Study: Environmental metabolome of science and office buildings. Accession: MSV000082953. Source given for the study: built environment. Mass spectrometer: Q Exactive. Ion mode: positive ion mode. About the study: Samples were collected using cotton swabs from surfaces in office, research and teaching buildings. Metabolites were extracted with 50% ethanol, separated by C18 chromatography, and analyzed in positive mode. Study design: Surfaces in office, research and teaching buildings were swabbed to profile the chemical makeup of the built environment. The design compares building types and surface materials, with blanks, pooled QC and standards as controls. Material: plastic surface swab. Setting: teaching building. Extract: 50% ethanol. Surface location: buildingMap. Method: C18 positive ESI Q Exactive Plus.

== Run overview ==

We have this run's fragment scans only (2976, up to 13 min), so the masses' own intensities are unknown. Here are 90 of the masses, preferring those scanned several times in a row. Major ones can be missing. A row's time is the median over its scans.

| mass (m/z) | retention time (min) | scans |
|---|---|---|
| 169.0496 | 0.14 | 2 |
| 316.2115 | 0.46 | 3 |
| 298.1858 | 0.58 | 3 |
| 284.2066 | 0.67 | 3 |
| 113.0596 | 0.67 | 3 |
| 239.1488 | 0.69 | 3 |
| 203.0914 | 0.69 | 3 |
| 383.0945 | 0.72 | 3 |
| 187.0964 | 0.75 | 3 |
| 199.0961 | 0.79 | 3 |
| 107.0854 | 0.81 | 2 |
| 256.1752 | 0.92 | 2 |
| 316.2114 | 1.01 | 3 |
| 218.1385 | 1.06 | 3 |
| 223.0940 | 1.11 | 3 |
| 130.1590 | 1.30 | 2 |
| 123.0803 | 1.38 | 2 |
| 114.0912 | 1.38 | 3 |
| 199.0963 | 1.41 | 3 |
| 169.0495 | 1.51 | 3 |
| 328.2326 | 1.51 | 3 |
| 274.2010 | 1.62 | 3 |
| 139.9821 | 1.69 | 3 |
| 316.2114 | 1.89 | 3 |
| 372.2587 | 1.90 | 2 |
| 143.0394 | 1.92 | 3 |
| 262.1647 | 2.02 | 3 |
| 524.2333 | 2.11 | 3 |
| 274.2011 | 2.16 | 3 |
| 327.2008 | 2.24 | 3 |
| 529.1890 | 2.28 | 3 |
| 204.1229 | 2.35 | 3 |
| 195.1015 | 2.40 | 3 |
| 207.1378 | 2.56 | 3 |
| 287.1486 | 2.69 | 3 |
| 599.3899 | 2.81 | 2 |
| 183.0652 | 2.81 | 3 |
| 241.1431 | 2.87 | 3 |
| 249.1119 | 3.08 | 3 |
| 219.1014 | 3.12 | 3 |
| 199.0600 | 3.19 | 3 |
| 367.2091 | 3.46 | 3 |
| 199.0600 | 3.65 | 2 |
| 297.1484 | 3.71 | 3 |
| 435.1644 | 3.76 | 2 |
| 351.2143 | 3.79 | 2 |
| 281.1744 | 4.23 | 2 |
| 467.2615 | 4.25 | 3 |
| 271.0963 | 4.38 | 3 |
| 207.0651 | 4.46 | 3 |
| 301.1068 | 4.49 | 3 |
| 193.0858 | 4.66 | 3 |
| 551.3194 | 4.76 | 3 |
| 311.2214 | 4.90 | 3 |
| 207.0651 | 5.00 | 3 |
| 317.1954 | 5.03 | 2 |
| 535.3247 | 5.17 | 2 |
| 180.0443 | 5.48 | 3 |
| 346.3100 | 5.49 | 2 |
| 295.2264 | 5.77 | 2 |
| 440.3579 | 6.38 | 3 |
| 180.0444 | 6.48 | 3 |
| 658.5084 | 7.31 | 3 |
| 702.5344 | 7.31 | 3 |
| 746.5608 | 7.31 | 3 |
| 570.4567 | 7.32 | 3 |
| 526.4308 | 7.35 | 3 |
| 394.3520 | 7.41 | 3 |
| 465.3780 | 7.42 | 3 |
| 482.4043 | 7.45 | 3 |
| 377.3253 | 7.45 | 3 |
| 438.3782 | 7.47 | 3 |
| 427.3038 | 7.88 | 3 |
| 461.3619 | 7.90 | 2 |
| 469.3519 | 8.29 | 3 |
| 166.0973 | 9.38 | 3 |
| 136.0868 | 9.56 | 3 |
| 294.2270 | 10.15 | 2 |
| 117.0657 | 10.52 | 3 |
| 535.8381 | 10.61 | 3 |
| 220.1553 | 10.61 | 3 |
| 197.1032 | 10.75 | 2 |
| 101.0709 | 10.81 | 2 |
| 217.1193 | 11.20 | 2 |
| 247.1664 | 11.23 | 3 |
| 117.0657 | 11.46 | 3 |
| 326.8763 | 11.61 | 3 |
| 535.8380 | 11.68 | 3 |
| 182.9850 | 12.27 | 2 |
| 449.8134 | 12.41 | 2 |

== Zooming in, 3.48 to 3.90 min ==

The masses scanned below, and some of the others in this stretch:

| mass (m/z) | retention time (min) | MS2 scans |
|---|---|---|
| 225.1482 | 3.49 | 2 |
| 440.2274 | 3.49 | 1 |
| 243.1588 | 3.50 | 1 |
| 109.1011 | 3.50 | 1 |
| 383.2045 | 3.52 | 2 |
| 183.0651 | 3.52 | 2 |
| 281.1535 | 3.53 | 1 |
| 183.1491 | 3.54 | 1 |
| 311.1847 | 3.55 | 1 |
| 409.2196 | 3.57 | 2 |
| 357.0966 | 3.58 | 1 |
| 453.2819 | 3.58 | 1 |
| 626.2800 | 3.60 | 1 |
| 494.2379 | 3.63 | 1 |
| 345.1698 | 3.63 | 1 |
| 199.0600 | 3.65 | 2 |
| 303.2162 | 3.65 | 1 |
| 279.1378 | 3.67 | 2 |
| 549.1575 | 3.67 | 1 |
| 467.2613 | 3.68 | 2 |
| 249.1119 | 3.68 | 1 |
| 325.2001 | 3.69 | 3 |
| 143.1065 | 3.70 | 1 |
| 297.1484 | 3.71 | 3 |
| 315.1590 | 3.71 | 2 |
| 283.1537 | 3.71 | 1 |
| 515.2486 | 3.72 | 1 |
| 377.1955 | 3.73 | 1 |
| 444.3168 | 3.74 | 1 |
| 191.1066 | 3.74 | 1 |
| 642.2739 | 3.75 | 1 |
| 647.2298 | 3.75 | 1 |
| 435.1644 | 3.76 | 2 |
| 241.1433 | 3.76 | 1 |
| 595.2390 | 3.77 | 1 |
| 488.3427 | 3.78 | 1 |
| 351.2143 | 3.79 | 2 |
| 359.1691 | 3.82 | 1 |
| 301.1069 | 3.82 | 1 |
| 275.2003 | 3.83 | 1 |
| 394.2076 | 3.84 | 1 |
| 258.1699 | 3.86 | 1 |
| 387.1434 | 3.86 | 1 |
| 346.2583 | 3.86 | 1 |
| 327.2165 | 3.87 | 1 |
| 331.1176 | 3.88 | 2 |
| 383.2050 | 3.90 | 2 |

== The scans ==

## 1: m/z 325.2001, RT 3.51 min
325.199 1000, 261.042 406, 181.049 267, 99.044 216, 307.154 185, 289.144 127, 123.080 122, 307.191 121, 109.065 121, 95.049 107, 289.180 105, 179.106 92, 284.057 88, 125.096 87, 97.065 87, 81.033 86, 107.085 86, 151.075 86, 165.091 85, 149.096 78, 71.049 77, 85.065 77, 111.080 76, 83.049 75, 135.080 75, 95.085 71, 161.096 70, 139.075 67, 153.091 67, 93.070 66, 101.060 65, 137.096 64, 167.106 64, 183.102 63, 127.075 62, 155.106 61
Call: Ion C18H29O5+, likely [M+H]+ of C18H28O5; structure open. A better scan would help confirm this. Confidence 0.79.
Assigned peaks:
- 71.049 C4H7O+
- 81.033 C5H5O+
- 83.049 C5H7O+
- 85.065 C5H9O+
- 93.070 C7H9+
- 95.049 C6H7O+
- 95.085 C7H11+
- 97.065 C6H9O+
- 99.044 C5H7O2+
- 101.060 C5H9O2+
- 107.085 C8H11+
- 109.065 C7H9O+
- 111.080 C7H11O+
- 123.080 C8H11O+
- 127.075 C7H11O2+
- 135.080 C9H11O+
- 137.096 C9H13O+
- 139.075 C8H11O2+
- 149.096 C10H13O+
- 151.075 C9H11O2+
- 153.091 C9H13O2+
- 155.106 C9H15O2+
- 161.096 C11H13O+
- 165.091 C10H13O2+
- 167.106 C10H15O2+
- 179.106 C11H15O2+
- 181.049 C9H9O4+
- 183.102 C10H15O3+
- 289.180 C18H25O3+ loss of 2 H2O
- 307.191 C18H27O4+ loss of H2O
- 325.199 precursor

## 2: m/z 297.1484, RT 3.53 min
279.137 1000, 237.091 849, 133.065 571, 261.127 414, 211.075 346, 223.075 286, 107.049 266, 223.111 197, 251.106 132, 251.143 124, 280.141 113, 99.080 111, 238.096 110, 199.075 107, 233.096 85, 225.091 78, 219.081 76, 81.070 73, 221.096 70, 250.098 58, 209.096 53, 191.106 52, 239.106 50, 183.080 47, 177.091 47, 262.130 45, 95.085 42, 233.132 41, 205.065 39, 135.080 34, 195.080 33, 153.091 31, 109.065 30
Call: The ion is C19H21O3+. Confidence 1.00.
Assigned peaks:
- 81.070 C6H9+
- 95.085 C7H11+
- 99.080 C6H11O+
- 107.049 C7H7O+
- 133.065 C9H9O+
- 177.091 C11H13O2+
- 183.080 C13H11O+
- 191.106 C12H15O2+
- 199.075 C13H11O2+ loss of C6H10O
- 209.096 C15H13O+ loss of C4H8O2
- 211.075 C14H11O2+ loss of C5H10O
- 219.081 C16H11O+
- 221.096 C16H13O+ loss of C3H8O2
- 223.075 C15H11O2+ loss of C4H10O
- 223.111 C16H15O+ loss of C3H6O2
- 225.091 C15H13O2+ loss of C4H8O
- 233.096 C17H13O+
- 233.132 C18H17+ loss of CH2O2 + H2O
- 237.091 C16H13O2+ loss of C3H8O
- 239.106 C16H15O2+ loss of C3H6O
- 251.106 C17H15O2+ loss of C2H6O
- 251.143 C18H19O+ loss of CH2O2
- 261.127 C19H17O+ loss of 2 H2O
- 279.137 C19H19O2+ loss of H2O

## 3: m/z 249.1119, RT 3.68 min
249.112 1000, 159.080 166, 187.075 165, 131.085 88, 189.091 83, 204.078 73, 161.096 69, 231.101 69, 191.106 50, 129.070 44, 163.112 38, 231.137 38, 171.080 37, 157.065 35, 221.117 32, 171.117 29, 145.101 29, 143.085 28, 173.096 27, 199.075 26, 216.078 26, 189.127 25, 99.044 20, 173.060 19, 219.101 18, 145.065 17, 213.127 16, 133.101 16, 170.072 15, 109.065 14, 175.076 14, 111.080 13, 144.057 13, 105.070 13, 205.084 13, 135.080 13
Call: The ion is C14H17O4+. Confidence 1.00.
Assigned peaks:
- 99.044 C5H7O2+
- 105.070 C8H9+
- 109.065 C7H9O+
- 111.080 C7H11O+
- 129.070 C10H9+
- 131.085 C10H11+
- 133.101 C10H13+
- 135.080 C9H11O+
- 143.085 C11H11+
- 145.065 C10H9O+
- 145.101 C11H13+
- 157.065 C11H9O+ loss of C3H8O3
- 159.080 C11H11O+ loss of C3H6O3
- 161.096 C11H13O+ loss of C3H4O3
- 163.112 C11H15O+ loss of C3H2O3
- 171.080 C12H11O+ loss of C2H6O3
- 171.117 C13H15+ loss of CH2O4
- 173.060 C11H9O2+ loss of C3H8O2
- 173.096 C12H13O+ loss of C2H4O3
- 175.076 C11H11O2+ loss of C3H6O2
- 187.075 C12H11O2+ loss of C2H6O2
- 189.091 C12H13O2+ loss of C2H4O2
- 191.106 C12H15O2+ loss of C2H2O2
- 199.075 C13H11O2+
- 204.078 C12H12O3+•
- 216.078 C13H12O3+•
- 219.101 C13H15O3+ loss of CH2O
- 221.117 C13H17O3+ loss of CO
- 231.101 C14H15O3+ loss of H2O
- 249.112 precursor

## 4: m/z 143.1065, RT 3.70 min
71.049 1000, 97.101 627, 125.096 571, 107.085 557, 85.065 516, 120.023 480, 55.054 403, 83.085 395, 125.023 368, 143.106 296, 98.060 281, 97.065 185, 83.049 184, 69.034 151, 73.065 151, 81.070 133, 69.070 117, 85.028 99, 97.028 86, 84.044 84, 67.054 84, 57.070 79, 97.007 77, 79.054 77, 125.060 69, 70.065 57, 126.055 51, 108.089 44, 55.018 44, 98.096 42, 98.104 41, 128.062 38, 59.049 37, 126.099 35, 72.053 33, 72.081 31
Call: Ion C8H15O2+, likely [M+H]+ of C8H14O2; structure open. Confidence 0.86.
Assigned peaks:
- 55.018 C3H3O+ loss of C5H12O
- 55.054 C4H7+ loss of C4H8O2
- 57.070 C4H9+ loss of C4H6O2
- 67.054 C5H7+ loss of C3H8O2
- 69.034 C4H5O+ loss of C4H10O
- 69.070 C5H9+ loss of C3H6O2
- 71.049 C4H7O+ loss of C4H8O
- 73.065 C4H9O+ loss of C4H6O
- 79.054 C6H7+
- 81.070 C6H9+ loss of C2H6O2
- 83.049 C5H7O+ loss of C3H8O
- 83.085 C6H11+ loss of C2H4O2
- 85.028 C4H5O2+ loss of C4H10
- 85.065 C5H9O+ loss of C3H6O
- 97.065 C6H9O+ loss of C2H6O
- 97.101 C7H13+ loss of CH2O2
- 107.085 C8H11+ loss of 2 H2O
- 143.106 precursor

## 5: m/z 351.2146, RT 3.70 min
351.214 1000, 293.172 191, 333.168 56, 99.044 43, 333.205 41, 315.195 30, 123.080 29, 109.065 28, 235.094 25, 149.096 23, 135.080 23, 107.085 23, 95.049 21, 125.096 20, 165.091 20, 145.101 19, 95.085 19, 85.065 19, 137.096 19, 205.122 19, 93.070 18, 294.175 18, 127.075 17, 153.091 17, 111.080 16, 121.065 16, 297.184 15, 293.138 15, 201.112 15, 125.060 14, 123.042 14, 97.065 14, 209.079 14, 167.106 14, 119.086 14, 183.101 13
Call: Tentative composition C18H32NaO5+. Confidence 0.59.
Assigned peaks:
- 85.065 C5H9O+
- 93.070 C7H9+
- 95.049 C6H7O+
- 95.085 C7H11+
- 97.065 C6H9O+
- 99.044 C5H7O2+
- 107.085 C8H11+
- 109.065 C7H9O+
- 111.080 C7H11O+
- 119.086 C9H11+
- 121.065 C8H9O+
- 123.042 C5H8NaO2+
- 123.080 C8H11O+
- 125.060 C7H9O2+
- 127.075 C7H11O2+
- 135.080 C9H11O+
- 137.096 C9H13O+
- 145.101 C11H13+
- 149.096 C10H13O+
- 153.091 C9H13O2+
- 165.091 C10H13O2+
- 167.106 C10H15O2+
- 183.101 C10H15O3+
- 201.112 C10H17O4+
- 209.079 C9H14NaO4+
- 235.094 C11H16NaO4+
- 293.172 C15H26NaO4+ loss of C3H6O
- 351.214 precursor

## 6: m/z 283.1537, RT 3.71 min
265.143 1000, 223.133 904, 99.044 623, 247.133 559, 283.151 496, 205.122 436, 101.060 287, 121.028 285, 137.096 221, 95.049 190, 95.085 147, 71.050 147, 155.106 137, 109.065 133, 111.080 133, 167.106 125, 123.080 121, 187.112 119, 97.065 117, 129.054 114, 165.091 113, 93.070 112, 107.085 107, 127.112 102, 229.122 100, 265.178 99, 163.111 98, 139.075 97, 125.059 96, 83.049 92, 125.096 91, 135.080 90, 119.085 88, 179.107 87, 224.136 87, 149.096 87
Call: The ion is C15H23O5+. Confidence 1.00.
Assigned peaks:
- 71.050 C4H7O+
- 83.049 C5H7O+
- 93.070 C7H9+
- 95.049 C6H7O+
- 95.085 C7H11+
- 97.065 C6H9O+
- 99.044 C5H7O2+
- 101.060 C5H9O2+
- 107.085 C8H11+
- 109.065 C7H9O+
- 111.080 C7H11O+
- 119.085 C9H11+
- 121.028 C7H5O2+
- 123.080 C8H11O+
- 125.059 C7H9O2+
- 127.112 C8H15O+
- 129.054 C6H9O3+
- 135.080 C9H11O+
- 137.096 C9H13O+
- 139.075 C8H11O2+
- 149.096 C10H13O+
- 155.106 C9H15O2+
- 163.111 C11H15O+
- 165.091 C10H13O2+
- 167.106 C10H15O2+
- 179.107 C11H15O2+
- 187.112 C13H15O+
- 205.122 C13H17O2+ loss of C2H6O3
- 223.133 C13H19O3+ loss of C2H4O2
- 229.122 C15H17O2+ loss of 3 H2O
- 247.133 C15H19O3+ loss of 2 H2O
- 265.143 C15H21O4+ loss of H2O
- 283.151 precursor

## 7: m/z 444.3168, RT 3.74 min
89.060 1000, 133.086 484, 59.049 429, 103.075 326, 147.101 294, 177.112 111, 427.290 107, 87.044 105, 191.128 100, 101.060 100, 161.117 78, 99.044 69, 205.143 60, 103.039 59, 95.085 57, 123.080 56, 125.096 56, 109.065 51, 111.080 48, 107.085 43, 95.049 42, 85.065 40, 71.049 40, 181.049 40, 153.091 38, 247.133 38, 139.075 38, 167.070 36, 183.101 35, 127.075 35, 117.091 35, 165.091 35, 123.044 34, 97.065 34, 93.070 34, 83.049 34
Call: Ion C20H46NO9+, likely [M+NH4]+ of C20H42O9; structure open. Confidence 0.88. Class: Organooxygen compounds.
Assigned peaks:
- 59.049 C3H7O+
- 85.065 C5H9O+
- 87.044 C4H7O2+
- 89.060 C4H9O2+
- 95.049 C6H7O+
- 95.085 C7H11+
- 99.044 C5H7O2+
- 101.060 C5H9O2+
- 103.039 C4H7O3+
- 103.075 C5H11O2+
- 107.085 C8H11+
- 109.065 C7H9O+
- 111.080 C7H11O+
- 123.080 C8H11O+
- 133.086 C6H13O3+
- 147.101 C7H15O3+
- 161.117 C8H17O3+
- 177.112 C8H17O4+
- 191.128 C9H19O4+
- 205.143 C10H21O4+
- 427.290 C20H43O9+ loss of NH3

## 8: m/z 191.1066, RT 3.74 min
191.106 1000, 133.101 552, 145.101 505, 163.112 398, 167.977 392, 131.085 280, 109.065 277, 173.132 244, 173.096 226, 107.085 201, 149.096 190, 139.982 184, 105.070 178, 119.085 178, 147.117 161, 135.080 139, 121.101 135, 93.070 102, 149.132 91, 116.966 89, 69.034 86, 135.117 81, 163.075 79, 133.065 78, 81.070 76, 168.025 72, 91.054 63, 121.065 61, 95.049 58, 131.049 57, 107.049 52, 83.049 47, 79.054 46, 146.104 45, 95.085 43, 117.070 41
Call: The ion is C12H15O2+. Confidence 1.00.
Assigned peaks:
- 69.034 C4H5O+
- 79.054 C6H7+
- 81.070 C6H9+
- 83.049 C5H7O+
- 91.054 C7H7+
- 93.070 C7H9+ loss of C5H6O2
- 95.049 C6H7O+ loss of C6H8O
- 95.085 C7H11+ loss of C5H4O2
- 105.070 C8H9+ loss of C4H6O2
- 107.049 C7H7O+ loss of C5H8O
- 107.085 C8H11+ loss of C4H4O2
- 109.065 C7H9O+ loss of C5H6O
- 117.070 C9H9+ loss of C3H6O2
- 119.085 C9H11+ loss of C3H4O2
- 121.065 C8H9O+ loss of C4H6O
- 121.101 C9H13+ loss of C3H2O2
- 131.049 C9H7O+ loss of C3H8O
- 131.085 C10H11+ loss of C2H4O2
- 133.065 C9H9O+ loss of C3H6O
- 133.101 C10H13+ loss of C2H2O2
- 135.080 C9H11O+ loss of C3H4O
- 135.117 C10H15+ loss of C2O2
- 145.101 C11H13+ loss of CH2O2
- 147.117 C11H15+ loss of CO2
- 149.096 C10H13O+ loss of C2H2O
- 163.075 C10H11O2+ loss of C2H4
- 163.112 C11H15O+ loss of CO
- 173.096 C12H13O+ loss of H2O
- 191.106 precursor

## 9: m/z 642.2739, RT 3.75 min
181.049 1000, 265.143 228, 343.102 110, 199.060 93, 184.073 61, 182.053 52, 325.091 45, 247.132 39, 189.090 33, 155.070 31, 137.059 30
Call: Tentatively COc1cc(C(=O)OCC2OC(OC3CC4(C)COC(C)(C3)C4(O)C=CC(C)=CC(=O)O)C(O)C(O)C2O)cc(OC)c1O or a related isomer (C30H40O14, [M+NH4]+). Confidence 0.57.
Assigned peaks:
- 181.049 C9H9O4+
- 199.060 C9H11O5+
- 265.143 C15H21O4+
- 325.091 C15H17O8+
- 343.102 C15H19O9+

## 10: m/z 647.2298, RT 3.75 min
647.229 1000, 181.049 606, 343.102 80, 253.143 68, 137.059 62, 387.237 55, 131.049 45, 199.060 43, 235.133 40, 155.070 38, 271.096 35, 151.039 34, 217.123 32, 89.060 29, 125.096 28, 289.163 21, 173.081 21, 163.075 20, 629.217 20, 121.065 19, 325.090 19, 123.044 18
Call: Elutes with scan 9, and the two masses fit one molecule, C30H40O14, as [M+NH4]+ there and [M+Na]+ here. That would make the ion C30H40NaO14+.
Candidates for C30H40O14 [M+Na]+, with the chance of each:
- COc1cc(C(=O)OCC2OC(OC3CC4(C)COC(C)(C3)C4(O)C=CC(C)=CC(=O)O)C(O)C(O)C2O)cc(OC)c1O, p=0.40
- none of these, p=0.60
Assigned peaks:
- 89.060 C4H9O2+
- 131.049 C9H7O+
- 137.059 C8H9O2+
- 151.039 C8H7O3+
- 155.070 C8H11O3+
- 181.049 C9H9O4+
- 199.060 C9H11O5+
- 217.123 C14H17O2+
- 235.133 C14H19O3+
- 253.143 C14H21O4+
- 271.096 C16H15O4+
- 343.102 C15H19O9+
- 387.237 C20H35O7+
- 647.229 precursor

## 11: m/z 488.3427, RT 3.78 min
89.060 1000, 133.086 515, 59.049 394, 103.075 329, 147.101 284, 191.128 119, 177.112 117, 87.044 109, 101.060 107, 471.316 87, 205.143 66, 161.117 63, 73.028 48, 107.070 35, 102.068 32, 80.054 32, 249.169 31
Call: Ion C22H50NO10+, likely [M+NH4]+ of C22H46O10; structure open. Confidence 0.98. Class: Organooxygen compounds.
Candidates for C22H46O10 [M+NH4]+, with the chance of each:
- CCCOCCOCCOCCOCCOCCOCCOCCOCCOCCOC, p=0.28
- COCCOCCOCCOCCOCCOCCOCCOCCOCCOC(C)C, p=0.11
- none of these, p=0.61
Assigned peaks:
- 59.049 C3H7O+
- 73.028 C3H5O2+
- 87.044 C4H7O2+
- 89.060 C4H9O2+
- 101.060 C5H9O2+
- 103.075 C5H11O2+
- 133.086 C6H13O3+
- 147.101 C7H15O3+
- 161.117 C8H17O3+
- 177.112 C8H17O4+
- 191.128 C9H19O4+
- 205.143 C10H21O4+
- 471.316 C22H47O10+ loss of NH3

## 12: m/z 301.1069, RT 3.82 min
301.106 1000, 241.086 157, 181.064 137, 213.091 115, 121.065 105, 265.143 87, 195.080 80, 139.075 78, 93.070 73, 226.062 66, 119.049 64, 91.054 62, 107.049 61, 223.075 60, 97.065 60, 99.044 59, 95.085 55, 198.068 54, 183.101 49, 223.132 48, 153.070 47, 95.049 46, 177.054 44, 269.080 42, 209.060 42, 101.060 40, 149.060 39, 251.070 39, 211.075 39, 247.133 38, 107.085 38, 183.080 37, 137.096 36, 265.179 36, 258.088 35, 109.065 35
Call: Ion C17H17O5+, likely [M+H]+ of C17H16O5; structure open. Confidence 0.93.
Assigned peaks:
- 91.054 C7H7+
- 93.070 C7H9+
- 95.049 C6H7O+
- 95.085 C7H11+
- 97.065 C6H9O+
- 99.044 C5H7O2+
- 101.060 C5H9O2+
- 107.049 C7H7O+
- 107.085 C8H11+
- 109.065 C7H9O+
- 119.049 C8H7O+
- 121.065 C8H9O+
- 137.096 C9H13O+
- 139.075 C8H11O2+
- 149.060 C9H9O2+
- 153.070 C12H9+
- 177.054 C10H9O3+
- 181.064 C13H9O+
- 183.080 C13H11O+
- 195.080 C14H11O+
- 198.068 C13H10O2+•
- 209.060 C14H9O2+ loss of C3H8O3
- 211.075 C14H11O2+ loss of C3H6O3
- 213.091 C14H13O2+ loss of C3H4O3
- 223.075 C15H11O2+ loss of C2H6O3
- 226.062 C14H10O3+•
- 241.086 C15H13O3+ loss of C2H4O2
- 251.070 C16H11O3+
- 258.088 C15H14O4+•
- 269.080 C16H13O4+ loss of CH4O
- 301.106 precursor

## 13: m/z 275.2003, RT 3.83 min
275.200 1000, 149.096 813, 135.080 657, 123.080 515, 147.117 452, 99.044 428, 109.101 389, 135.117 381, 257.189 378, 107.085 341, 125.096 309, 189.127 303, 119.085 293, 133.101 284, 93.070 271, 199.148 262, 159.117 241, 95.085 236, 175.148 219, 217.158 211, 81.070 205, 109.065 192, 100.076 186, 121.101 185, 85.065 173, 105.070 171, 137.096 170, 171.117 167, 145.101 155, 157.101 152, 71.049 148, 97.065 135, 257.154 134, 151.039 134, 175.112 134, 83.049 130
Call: The ion is C18H27O2+. Confidence 1.00.
Assigned peaks:
- 71.049 C4H7O+
- 81.070 C6H9+
- 83.049 C5H7O+
- 85.065 C5H9O+
- 93.070 C7H9+
- 95.085 C7H11+
- 97.065 C6H9O+
- 99.044 C5H7O2+
- 105.070 C8H9+
- 107.085 C8H11+
- 109.065 C7H9O+
- 109.101 C8H13+
- 119.085 C9H11+
- 121.101 C9H13+
- 123.080 C8H11O+
- 133.101 C10H13+
- 135.080 C9H11O+
- 135.117 C10H15+
- 137.096 C9H13O+
- 145.101 C11H13+
- 147.117 C11H15+
- 149.096 C10H13O+
- 157.101 C12H13+
- 159.117 C12H15+
- 171.117 C13H15+
- 175.112 C12H15O+
- 175.148 C13H19+
- 189.127 C13H17O+ loss of C5H10O
- 199.148 C15H19+ loss of C3H8O2
- 217.158 C15H21O+ loss of C3H6O
- 257.189 C18H25O+ loss of H2O
- 275.200 precursor

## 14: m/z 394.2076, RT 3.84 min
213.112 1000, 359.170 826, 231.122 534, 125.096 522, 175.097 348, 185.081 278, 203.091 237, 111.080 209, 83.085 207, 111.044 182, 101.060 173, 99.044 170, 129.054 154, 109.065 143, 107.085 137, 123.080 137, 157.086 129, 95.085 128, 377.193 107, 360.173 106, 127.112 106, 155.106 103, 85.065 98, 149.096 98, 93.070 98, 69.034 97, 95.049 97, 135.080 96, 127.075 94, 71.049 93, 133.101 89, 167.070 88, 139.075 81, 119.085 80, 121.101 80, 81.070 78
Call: Ion C17H32NO9+, likely [M+NH4]+ of C17H28O9; structure open. Confidence 0.97.
Assigned peaks:
- 69.034 C4H5O+
- 71.049 C4H7O+
- 81.070 C6H9+
- 83.085 C6H11+
- 85.065 C5H9O+
- 93.070 C7H9+
- 95.049 C6H7O+
- 95.085 C7H11+
- 99.044 C5H7O2+
- 101.060 C5H9O2+
- 107.085 C8H11+
- 109.065 C7H9O+
- 111.044 C6H7O2+
- 111.080 C7H11O+
- 119.085 C9H11+
- 121.101 C9H13+
- 123.080 C8H11O+
- 127.075 C7H11O2+
- 127.112 C8H15O+
- 129.054 C6H9O3+
- 133.101 C10H13+
- 135.080 C9H11O+
- 139.075 C8H11O2+
- 149.096 C10H13O+
- 155.106 C9H15O2+
- 157.086 C8H13O3+
- 167.070 C9H11O3+
- 175.097 C8H15O4+
- 185.081 C9H13O4+
- 203.091 C9H15O5+
- 213.112 C11H17O4+
- 231.122 C11H19O5+
- 359.170 C17H27O8+ loss of H2O + NH3

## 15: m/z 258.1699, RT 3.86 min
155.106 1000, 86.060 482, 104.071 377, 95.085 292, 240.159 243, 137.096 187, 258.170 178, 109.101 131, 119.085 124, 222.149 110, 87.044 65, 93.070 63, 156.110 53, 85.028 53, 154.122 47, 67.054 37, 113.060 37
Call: Ion C13H24NO4+, likely [M+H]+ of C13H23NO4; structure open. Confidence 0.89.
Assigned peaks:
- 85.028 C4H5O2+
- 86.060 C4H8NO+
- 87.044 C4H7O2+
- 93.070 C7H9+
- 95.085 C7H11+
- 104.071 C4H10NO2+
- 109.101 C8H13+
- 119.085 C9H11+
- 137.096 C9H13O+
- 154.122 C9H16NO+
- 155.106 C9H15O2+
- 222.149 C13H20NO2+ loss of 2 H2O
- 240.159 C13H22NO3+ loss of H2O
- 258.170 precursor

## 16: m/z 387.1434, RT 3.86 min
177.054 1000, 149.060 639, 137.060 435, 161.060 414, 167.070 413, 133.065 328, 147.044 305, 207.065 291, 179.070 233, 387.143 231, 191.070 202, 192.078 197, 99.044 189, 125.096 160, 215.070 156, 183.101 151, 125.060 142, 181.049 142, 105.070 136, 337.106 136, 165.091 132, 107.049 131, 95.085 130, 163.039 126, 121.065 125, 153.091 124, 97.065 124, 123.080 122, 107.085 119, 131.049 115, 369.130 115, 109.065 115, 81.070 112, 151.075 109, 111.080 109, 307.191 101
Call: The ion is C21H23O7+. Confidence 0.99.
Assigned peaks:
- 81.070 C6H9+
- 95.085 C7H11+
- 97.065 C6H9O+
- 99.044 C5H7O2+
- 105.070 C8H9+
- 107.049 C7H7O+
- 107.085 C8H11+
- 109.065 C7H9O+
- 111.080 C7H11O+
- 121.065 C8H9O+
- 123.080 C8H11O+
- 125.060 C7H9O2+
- 131.049 C9H7O+
- 133.065 C9H9O+
- 137.060 C8H9O2+
- 147.044 C9H7O2+
- 149.060 C9H9O2+
- 151.075 C9H11O2+
- 153.091 C9H13O2+
- 161.060 C10H9O2+
- 163.039 C9H7O3+
- 165.091 C10H13O2+
- 167.070 C9H11O3+
- 177.054 C10H9O3+
- 179.070 C10H11O3+
- 181.049 C9H9O4+
- 183.101 C10H15O3+
- 191.070 C11H11O3+
- 192.078 C11H12O3+•
- 207.065 C11H11O4+
- 215.070 C13H11O3+
- 337.106 C20H17O5+
- 387.143 precursor

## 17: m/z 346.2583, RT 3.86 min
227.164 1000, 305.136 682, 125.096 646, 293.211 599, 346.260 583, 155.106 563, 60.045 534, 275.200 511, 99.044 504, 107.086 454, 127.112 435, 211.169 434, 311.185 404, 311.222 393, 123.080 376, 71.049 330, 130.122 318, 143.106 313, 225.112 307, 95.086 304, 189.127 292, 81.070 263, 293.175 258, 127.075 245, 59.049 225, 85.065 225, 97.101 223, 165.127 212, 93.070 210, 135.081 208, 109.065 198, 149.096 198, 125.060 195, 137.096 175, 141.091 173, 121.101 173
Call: The ion is C18H36NO5+. Confidence 0.92.
Assigned peaks:
- 59.049 C3H7O+
- 71.049 C4H7O+
- 81.070 C6H9+
- 85.065 C5H9O+
- 93.070 C7H9+
- 95.086 C7H11+
- 97.101 C7H13+
- 99.044 C5H7O2+
- 107.086 C8H11+
- 109.065 C7H9O+
- 121.101 C9H13+
- 123.080 C8H11O+
- 125.060 C7H9O2+
- 127.075 C7H11O2+
- 127.112 C8H15O+
- 135.081 C9H11O+
- 137.096 C9H13O+
- 141.091 C8H13O2+
- 143.106 C8H15O2+
- 149.096 C10H13O+
- 155.106 C9H15O2+
- 165.127 C11H17O+
- 189.127 C13H17O+
- 211.169 C13H23O2+
- 227.164 C13H23O3+
- 275.200 C18H27O2+
- 293.211 C18H29O3+ loss of 2 H2O + NH3
- 311.222 C18H31O4+ loss of H2O + NH3
- 346.260 precursor

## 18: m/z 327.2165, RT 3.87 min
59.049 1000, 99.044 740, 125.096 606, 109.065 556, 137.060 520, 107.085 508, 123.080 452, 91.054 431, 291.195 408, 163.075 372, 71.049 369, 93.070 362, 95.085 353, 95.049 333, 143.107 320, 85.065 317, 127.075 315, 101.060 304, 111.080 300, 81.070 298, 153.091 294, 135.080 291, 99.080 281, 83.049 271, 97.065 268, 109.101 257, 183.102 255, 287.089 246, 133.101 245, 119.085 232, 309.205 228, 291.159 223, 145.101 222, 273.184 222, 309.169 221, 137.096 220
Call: The ion is C18H31O5+. Confidence 0.96.
Assigned peaks:
- 59.049 C3H7O+
- 71.049 C4H7O+
- 81.070 C6H9+
- 83.049 C5H7O+
- 85.065 C5H9O+
- 91.054 C7H7+
- 93.070 C7H9+
- 95.049 C6H7O+
- 95.085 C7H11+
- 97.065 C6H9O+
- 99.044 C5H7O2+
- 99.080 C6H11O+
- 101.060 C5H9O2+
- 107.085 C8H11+
- 109.065 C7H9O+
- 109.101 C8H13+
- 111.080 C7H11O+
- 119.085 C9H11+
- 123.080 C8H11O+
- 127.075 C7H11O2+
- 133.101 C10H13+
- 135.080 C9H11O+
- 137.060 C8H9O2+
- 137.096 C9H13O+
- 143.107 C8H15O2+
- 145.101 C11H13+
- 153.091 C9H13O2+
- 163.075 C10H11O2+
- 183.102 C10H15O3+
- 273.184 C18H25O2+ loss of 3 H2O
- 291.195 C18H27O3+ loss of 2 H2O
- 309.205 C18H29O4+ loss of H2O

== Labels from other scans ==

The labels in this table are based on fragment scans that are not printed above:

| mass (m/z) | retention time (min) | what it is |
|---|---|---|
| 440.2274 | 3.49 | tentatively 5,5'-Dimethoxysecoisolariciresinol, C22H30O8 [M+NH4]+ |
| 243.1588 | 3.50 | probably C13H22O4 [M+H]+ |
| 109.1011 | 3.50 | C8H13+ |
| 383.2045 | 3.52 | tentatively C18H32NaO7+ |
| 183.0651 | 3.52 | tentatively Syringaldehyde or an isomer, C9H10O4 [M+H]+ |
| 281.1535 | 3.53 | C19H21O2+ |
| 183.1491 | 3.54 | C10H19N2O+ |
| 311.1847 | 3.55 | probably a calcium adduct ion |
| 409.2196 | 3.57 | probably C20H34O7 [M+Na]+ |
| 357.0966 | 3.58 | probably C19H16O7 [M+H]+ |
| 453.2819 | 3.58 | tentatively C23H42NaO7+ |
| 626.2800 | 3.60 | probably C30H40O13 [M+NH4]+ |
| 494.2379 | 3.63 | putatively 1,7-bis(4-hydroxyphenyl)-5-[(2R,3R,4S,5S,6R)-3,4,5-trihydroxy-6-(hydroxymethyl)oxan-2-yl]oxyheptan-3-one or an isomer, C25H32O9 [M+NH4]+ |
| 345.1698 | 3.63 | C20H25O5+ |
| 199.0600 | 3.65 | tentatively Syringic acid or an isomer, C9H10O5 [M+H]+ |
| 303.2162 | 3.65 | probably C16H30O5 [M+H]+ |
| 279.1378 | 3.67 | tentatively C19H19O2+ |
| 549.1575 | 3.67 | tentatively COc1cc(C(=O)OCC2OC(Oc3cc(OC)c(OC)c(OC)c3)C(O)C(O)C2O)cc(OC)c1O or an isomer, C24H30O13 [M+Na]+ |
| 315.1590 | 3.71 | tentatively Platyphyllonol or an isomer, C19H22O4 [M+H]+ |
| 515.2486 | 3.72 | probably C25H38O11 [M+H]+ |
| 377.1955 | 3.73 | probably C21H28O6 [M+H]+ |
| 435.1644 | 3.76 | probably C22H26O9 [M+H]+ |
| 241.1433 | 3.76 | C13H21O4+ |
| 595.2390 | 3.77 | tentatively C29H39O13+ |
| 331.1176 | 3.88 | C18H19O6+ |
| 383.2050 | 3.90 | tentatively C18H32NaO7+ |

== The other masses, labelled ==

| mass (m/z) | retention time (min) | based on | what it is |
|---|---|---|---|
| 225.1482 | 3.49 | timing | probably [M+H-H2O]+ of the molecule that gives 243.1588 (C13H22O4) |
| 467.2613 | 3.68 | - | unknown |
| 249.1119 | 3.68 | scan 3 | C14H17O4+ |
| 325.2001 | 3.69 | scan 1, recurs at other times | probably C18H28O5 [M+H]+ (perhaps background, or a peak's tail) |
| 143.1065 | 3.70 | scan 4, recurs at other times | probably C8H14O2 [M+H]+ (perhaps background, or a peak's tail) |
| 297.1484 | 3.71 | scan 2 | C19H21O3+ |
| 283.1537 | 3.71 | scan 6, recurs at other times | C15H23O5+ (perhaps background, or a peak's tail) |
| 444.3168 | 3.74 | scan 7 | probably C20H42O9 [M+NH4]+ |
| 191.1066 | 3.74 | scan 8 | C12H15O2+ |
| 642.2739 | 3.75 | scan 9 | tentatively COc1cc(C(=O)OCC2OC(OC3CC4(C)COC(C)(C3)C4(O)C=CC(C)=CC(=O)O)C(O)C(O)C2O)cc(OC)c1O or an isomer, C30H40O14 [M+NH4]+ |
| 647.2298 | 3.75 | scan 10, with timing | probably [M+Na]+ of the molecule that gives 642.2739 (C30H40O14) |
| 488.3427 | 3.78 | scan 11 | probably C22H46O10 [M+NH4]+ |
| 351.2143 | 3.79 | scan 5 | tentatively C18H32NaO5+ |
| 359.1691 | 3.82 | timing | probably [M+H-H2O]+ of the molecule that gives 394.2076 (C17H28O9) |
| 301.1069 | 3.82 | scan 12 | probably C17H16O5 [M+H]+ |
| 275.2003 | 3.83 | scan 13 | C18H27O2+ |
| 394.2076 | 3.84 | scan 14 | probably C17H28O9 [M+NH4]+ |
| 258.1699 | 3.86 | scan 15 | probably C13H23NO4 [M+H]+ |
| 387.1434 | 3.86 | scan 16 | C21H23O7+ |
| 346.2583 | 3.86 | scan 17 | C18H36NO5+ |
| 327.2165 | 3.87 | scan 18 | C18H31O5+ |

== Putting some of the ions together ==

- At 3.50 min, 2 masses probably come from one molecule, C13H22O4: 243.1588 [M+H]+ and 225.1482 [M+H-H2O]+.
- At 3.75 min, 2 masses probably come from one molecule, tentatively COc1cc(C(=O)OCC2OC(OC3CC4(C)COC(C)(C3)C4(O)C=CC(C)=CC(=O)O)C(O)C(O)C2O)cc(OC)c1O or an isomer (C30H40O14): 642.2739 [M+NH4]+ and 647.2298 [M+Na]+.
- At 3.84 min, 2 masses probably come from one molecule, C17H28O9: 394.2076 [M+NH4]+ and 359.1691 [M+H-H2O]+.